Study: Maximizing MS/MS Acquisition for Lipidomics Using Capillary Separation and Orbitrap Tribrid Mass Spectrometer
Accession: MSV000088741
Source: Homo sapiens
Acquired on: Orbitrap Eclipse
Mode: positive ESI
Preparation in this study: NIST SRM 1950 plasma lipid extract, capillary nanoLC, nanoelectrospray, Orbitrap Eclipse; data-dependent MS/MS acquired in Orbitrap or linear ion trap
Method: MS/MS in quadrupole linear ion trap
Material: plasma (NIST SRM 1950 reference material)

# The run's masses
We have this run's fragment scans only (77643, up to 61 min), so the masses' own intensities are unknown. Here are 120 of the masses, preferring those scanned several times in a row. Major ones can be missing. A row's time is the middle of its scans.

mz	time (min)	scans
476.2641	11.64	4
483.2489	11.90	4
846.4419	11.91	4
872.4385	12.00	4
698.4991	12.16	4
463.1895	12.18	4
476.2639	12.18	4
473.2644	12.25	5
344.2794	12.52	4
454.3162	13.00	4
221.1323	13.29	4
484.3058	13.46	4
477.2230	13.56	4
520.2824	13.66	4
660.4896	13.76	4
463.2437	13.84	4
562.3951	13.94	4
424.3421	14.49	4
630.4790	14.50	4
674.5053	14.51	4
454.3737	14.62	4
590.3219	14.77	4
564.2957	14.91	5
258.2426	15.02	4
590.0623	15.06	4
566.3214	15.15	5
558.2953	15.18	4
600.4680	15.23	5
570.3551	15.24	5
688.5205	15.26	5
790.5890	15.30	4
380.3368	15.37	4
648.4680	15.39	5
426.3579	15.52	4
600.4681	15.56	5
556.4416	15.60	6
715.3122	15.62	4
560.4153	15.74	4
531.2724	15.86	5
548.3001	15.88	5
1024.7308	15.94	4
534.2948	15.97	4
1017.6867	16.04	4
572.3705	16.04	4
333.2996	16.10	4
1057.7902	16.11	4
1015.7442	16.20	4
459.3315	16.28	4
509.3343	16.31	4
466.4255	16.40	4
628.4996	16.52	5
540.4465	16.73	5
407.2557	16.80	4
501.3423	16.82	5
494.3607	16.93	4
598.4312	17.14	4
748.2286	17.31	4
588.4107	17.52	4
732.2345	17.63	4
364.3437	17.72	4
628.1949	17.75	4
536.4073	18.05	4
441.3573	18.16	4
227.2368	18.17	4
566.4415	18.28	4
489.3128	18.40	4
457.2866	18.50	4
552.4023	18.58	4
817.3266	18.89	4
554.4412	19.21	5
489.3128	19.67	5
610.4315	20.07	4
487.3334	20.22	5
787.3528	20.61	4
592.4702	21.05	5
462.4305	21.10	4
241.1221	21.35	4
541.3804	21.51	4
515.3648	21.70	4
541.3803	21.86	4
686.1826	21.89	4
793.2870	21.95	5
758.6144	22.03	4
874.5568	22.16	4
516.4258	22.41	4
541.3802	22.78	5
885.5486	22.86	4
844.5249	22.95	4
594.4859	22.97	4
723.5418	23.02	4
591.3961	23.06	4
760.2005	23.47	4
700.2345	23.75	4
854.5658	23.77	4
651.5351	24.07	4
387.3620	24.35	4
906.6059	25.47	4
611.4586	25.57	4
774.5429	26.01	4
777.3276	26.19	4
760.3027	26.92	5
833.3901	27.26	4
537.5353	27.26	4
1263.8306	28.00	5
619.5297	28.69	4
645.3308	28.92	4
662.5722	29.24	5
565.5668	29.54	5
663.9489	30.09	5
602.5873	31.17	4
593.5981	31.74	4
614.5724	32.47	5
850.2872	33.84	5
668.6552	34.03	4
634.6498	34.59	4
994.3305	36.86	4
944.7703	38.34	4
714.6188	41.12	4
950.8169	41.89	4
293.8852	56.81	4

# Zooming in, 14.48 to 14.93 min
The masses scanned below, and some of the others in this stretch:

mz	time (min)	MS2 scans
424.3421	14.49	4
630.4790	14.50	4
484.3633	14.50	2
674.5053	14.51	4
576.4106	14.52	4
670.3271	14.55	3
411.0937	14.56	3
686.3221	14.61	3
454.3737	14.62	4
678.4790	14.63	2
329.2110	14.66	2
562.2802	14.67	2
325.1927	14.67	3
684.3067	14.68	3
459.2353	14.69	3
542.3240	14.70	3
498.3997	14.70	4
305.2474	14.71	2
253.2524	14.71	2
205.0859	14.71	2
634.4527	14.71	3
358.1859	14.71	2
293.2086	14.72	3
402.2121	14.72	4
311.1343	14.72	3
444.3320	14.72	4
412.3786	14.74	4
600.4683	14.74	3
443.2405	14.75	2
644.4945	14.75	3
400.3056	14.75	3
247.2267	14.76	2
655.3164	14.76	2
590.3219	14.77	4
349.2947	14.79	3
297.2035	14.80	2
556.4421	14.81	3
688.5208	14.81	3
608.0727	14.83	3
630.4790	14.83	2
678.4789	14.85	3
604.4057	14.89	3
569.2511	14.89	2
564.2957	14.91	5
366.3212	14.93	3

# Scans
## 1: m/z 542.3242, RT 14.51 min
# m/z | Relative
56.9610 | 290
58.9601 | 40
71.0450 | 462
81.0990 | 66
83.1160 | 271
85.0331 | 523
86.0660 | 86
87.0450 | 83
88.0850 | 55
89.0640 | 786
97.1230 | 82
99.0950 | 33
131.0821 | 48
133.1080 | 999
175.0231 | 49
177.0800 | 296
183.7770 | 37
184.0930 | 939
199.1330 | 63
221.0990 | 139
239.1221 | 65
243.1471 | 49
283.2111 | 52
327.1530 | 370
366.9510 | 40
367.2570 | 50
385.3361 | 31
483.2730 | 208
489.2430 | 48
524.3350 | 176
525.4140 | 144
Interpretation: The ion is C28H49NO7P+. A better scan would help confirm this. Some main peaks are unassigned, so the spectrum may be mixed.

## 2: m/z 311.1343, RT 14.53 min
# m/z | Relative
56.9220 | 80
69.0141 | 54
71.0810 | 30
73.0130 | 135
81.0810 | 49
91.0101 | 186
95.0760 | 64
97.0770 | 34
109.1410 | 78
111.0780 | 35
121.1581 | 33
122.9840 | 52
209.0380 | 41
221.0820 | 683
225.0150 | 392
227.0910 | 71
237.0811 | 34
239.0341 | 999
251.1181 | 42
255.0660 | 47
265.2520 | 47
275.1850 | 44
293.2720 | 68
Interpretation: Reads as siloxane background ion. A better scan would help confirm this. Confidence 0.93.

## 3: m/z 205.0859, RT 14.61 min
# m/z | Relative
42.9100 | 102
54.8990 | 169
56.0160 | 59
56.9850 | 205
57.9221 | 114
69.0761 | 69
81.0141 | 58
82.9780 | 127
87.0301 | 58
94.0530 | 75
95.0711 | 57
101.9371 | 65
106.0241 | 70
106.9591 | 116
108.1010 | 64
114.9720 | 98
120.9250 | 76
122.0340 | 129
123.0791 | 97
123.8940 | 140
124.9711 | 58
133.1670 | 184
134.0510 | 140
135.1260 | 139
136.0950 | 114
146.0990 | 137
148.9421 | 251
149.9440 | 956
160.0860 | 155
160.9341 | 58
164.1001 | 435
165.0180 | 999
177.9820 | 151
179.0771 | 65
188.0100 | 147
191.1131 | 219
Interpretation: Ion formula probably C12H13O3+. Some main peaks are unassigned, so the spectrum may be mixed.

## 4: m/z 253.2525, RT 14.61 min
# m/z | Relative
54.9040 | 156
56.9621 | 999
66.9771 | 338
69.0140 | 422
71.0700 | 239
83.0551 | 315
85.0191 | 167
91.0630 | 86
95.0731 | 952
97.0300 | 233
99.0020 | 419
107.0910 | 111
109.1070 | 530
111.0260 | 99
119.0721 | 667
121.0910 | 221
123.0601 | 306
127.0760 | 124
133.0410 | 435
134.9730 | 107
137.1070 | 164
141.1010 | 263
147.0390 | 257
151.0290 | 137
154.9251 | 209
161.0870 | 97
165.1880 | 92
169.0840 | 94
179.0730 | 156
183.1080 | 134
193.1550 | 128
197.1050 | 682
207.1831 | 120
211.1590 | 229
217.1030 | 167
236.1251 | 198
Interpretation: Formula: undetermined. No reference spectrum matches.

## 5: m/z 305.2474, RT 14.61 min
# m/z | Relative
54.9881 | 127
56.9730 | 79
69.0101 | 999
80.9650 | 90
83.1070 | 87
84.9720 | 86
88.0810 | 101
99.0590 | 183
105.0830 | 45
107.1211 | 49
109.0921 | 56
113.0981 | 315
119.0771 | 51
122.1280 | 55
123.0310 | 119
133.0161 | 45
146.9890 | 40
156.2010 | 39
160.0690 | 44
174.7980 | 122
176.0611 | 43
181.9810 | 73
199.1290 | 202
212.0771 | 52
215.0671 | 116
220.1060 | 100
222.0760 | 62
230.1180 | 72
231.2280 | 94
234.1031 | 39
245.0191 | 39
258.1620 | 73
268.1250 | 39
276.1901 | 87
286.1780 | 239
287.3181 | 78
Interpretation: Ion formula probably C20H33O2+. Some main peaks are unassigned, so the spectrum may be mixed.

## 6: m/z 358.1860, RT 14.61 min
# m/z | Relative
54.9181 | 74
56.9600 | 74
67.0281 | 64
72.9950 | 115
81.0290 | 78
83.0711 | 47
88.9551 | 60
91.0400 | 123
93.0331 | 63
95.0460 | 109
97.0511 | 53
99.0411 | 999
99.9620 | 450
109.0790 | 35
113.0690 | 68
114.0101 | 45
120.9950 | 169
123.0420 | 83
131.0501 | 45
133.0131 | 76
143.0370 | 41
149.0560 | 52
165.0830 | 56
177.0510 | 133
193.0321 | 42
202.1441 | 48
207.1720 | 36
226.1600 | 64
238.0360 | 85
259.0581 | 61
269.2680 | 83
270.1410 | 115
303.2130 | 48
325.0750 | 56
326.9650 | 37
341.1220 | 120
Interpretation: Ion formula probably C17H28NO7+. Some main peaks are unassigned, so the spectrum may be mixed.

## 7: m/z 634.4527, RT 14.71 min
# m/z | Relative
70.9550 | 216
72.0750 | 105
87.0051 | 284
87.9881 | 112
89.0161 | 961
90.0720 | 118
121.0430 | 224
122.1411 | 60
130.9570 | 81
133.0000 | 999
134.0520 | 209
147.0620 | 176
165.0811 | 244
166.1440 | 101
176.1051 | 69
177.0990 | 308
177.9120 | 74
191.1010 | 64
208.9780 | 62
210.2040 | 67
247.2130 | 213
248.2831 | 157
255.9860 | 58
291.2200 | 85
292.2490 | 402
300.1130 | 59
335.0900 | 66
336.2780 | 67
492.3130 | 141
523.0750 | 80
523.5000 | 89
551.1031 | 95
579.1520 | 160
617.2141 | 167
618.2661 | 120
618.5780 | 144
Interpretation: The ion is C33H64NO10+. A better scan would help confirm this. Some main peaks are unassigned, so the spectrum may be mixed.

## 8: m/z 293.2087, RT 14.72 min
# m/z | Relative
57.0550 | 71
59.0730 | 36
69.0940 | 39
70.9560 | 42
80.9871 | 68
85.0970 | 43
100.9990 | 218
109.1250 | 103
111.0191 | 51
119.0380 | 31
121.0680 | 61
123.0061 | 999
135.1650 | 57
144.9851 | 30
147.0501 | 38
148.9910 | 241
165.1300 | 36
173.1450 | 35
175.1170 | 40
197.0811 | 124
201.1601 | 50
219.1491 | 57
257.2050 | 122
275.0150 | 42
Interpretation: Ion formula probably C16H30NaO3+. Possibly formed in the source.

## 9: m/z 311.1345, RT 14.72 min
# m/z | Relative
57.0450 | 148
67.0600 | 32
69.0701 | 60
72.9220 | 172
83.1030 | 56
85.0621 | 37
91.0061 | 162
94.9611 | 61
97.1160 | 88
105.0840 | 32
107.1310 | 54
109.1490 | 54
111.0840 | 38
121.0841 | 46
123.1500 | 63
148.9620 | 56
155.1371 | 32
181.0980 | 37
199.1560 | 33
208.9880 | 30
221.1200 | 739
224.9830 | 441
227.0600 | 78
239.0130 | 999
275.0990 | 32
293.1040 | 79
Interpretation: Reads as siloxane background ion. A better scan would help confirm this. Confidence 0.93.

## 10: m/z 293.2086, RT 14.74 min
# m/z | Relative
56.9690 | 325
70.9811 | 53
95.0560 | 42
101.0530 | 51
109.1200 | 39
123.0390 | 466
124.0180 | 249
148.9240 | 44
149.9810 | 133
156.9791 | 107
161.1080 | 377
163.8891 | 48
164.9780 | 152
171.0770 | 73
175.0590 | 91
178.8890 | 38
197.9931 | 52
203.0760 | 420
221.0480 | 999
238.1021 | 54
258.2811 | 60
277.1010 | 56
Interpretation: Ion formula probably C16H30NaO3+. Possibly formed in the source. Some main peaks are unassigned, so the spectrum may be mixed.

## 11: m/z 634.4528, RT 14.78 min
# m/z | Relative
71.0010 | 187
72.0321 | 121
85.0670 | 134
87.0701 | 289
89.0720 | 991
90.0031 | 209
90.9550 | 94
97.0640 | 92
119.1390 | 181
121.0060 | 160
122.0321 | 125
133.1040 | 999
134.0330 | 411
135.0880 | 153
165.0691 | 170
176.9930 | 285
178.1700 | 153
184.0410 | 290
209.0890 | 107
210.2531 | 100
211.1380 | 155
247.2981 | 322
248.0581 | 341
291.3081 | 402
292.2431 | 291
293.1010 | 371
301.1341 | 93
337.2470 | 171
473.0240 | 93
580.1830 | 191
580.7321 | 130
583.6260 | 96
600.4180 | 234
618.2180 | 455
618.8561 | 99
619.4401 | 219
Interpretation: The ion is C33H64NO10+. A better scan would help confirm this. Some main peaks are unassigned, so the spectrum may be mixed.

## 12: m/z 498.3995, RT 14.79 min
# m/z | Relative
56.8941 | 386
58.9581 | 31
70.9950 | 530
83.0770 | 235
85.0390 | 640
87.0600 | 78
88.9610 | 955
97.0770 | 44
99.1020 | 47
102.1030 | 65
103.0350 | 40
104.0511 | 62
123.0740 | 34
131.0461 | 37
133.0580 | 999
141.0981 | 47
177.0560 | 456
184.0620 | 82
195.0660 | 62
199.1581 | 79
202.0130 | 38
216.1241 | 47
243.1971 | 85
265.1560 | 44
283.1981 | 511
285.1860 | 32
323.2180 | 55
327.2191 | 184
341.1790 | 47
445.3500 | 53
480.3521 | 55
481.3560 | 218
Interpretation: The ion is C25H56NO8+. A better scan would help confirm this. Some main peaks are unassigned, so the spectrum may be mixed.

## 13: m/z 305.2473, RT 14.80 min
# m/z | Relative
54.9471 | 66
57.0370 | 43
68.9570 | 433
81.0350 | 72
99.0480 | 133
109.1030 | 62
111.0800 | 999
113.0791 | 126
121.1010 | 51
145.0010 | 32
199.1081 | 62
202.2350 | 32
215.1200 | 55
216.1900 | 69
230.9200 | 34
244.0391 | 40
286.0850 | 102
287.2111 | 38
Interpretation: The ion is C20H33O2+. Confidence 0.91.
Fragment ions:
  111.0800: C7H11O+
  121.1010: C9H13+

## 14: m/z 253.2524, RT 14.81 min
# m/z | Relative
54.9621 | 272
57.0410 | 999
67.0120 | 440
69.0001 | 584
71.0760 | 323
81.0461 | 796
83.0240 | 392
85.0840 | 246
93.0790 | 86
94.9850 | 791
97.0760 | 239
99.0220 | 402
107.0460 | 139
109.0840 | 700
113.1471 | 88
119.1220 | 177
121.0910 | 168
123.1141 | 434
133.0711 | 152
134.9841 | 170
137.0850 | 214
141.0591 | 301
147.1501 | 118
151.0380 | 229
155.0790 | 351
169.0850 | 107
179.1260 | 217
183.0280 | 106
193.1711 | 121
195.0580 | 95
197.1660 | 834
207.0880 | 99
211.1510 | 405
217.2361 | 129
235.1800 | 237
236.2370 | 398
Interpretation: Formula: undetermined. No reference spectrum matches.

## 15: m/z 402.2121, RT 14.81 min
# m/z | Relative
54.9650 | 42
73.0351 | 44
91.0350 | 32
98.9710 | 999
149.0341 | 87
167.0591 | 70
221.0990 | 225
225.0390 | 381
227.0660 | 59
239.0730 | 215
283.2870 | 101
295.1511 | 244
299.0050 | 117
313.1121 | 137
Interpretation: Reads as siloxane background ion. A better scan would help confirm this. Confidence 0.93.

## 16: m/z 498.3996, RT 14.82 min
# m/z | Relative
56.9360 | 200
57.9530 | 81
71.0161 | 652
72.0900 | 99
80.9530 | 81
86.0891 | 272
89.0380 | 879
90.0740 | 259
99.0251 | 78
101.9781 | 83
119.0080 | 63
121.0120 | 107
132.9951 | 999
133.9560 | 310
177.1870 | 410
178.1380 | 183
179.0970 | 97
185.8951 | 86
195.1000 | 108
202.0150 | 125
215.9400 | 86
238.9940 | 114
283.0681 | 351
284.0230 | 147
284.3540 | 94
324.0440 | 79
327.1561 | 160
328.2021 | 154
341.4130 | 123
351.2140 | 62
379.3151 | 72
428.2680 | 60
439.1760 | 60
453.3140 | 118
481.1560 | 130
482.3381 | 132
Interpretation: The ion is C25H56NO8+. A better scan would help confirm this. Some main peaks are unassigned, so the spectrum may be mixed.

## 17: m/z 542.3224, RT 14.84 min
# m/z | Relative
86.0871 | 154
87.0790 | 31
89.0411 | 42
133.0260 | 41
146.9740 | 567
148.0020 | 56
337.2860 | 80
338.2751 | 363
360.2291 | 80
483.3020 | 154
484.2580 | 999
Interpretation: The ion is C26H50NNaO7P+. A better scan would help confirm this.

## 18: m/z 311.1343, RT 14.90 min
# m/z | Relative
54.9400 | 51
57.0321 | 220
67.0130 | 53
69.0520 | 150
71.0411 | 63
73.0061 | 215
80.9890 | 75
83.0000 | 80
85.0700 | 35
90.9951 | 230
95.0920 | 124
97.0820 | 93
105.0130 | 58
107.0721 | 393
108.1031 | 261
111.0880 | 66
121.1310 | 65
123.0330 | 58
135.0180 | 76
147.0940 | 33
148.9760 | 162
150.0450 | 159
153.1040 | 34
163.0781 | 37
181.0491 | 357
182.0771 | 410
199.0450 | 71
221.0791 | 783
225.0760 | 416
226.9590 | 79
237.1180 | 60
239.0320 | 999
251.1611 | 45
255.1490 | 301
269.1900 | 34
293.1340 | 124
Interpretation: Reads as metal adduct ion. A better scan would help confirm this. Confidence 0.85.

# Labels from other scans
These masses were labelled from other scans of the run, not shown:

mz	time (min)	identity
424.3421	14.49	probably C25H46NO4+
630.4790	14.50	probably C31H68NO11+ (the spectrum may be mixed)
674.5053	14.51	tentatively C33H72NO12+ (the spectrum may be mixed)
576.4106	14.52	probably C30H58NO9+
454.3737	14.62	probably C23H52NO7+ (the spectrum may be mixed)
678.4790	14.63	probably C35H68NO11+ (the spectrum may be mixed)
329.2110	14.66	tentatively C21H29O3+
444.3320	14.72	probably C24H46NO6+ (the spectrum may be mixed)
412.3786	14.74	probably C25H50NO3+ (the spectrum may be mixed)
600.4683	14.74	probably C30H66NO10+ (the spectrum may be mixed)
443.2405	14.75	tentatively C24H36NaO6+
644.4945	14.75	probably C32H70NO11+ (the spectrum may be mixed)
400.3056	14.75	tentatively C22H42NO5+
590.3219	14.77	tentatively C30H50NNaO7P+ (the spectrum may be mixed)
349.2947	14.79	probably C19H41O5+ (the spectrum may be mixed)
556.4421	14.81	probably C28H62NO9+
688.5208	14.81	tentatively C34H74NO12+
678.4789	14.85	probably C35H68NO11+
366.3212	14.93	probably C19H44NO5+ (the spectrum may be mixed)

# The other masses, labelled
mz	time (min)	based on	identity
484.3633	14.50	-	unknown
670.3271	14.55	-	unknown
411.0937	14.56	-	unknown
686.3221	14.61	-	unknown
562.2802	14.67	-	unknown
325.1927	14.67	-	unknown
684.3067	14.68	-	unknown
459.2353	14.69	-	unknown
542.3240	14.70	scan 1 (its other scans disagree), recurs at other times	probably C28H49NO7P+ (the spectrum may be mixed) (perhaps background, or a peak's tail)
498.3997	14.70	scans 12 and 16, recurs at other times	probably C25H56NO8+ (the spectrum may be mixed) (perhaps background, or a peak's tail)
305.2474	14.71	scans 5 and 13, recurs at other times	tentatively C20H33O2+ (the spectrum may be mixed) (perhaps background, or a peak's tail)
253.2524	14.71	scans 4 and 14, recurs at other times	unknown (perhaps background, or a peak's tail)
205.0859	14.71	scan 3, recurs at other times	tentatively C12H13O3+ (the spectrum may be mixed) (perhaps background, or a peak's tail)
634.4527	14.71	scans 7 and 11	probably C33H64NO10+ (the spectrum may be mixed)
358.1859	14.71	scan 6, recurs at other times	tentatively C17H28NO7+ (the spectrum may be mixed) (perhaps background, or a peak's tail)
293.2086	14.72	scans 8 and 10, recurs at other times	tentatively C16H30NaO3+ (perhaps background, or a peak's tail)
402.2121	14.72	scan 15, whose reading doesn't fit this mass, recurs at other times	unknown (perhaps background, or a peak's tail)
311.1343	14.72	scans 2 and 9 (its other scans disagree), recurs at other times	probably a siloxane background ion (perhaps background, or a peak's tail)
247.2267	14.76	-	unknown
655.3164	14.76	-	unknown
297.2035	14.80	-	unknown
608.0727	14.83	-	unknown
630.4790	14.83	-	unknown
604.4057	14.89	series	likely a PEG-type polymer or detergent, in a series 44.026 Da apart in neutral mass
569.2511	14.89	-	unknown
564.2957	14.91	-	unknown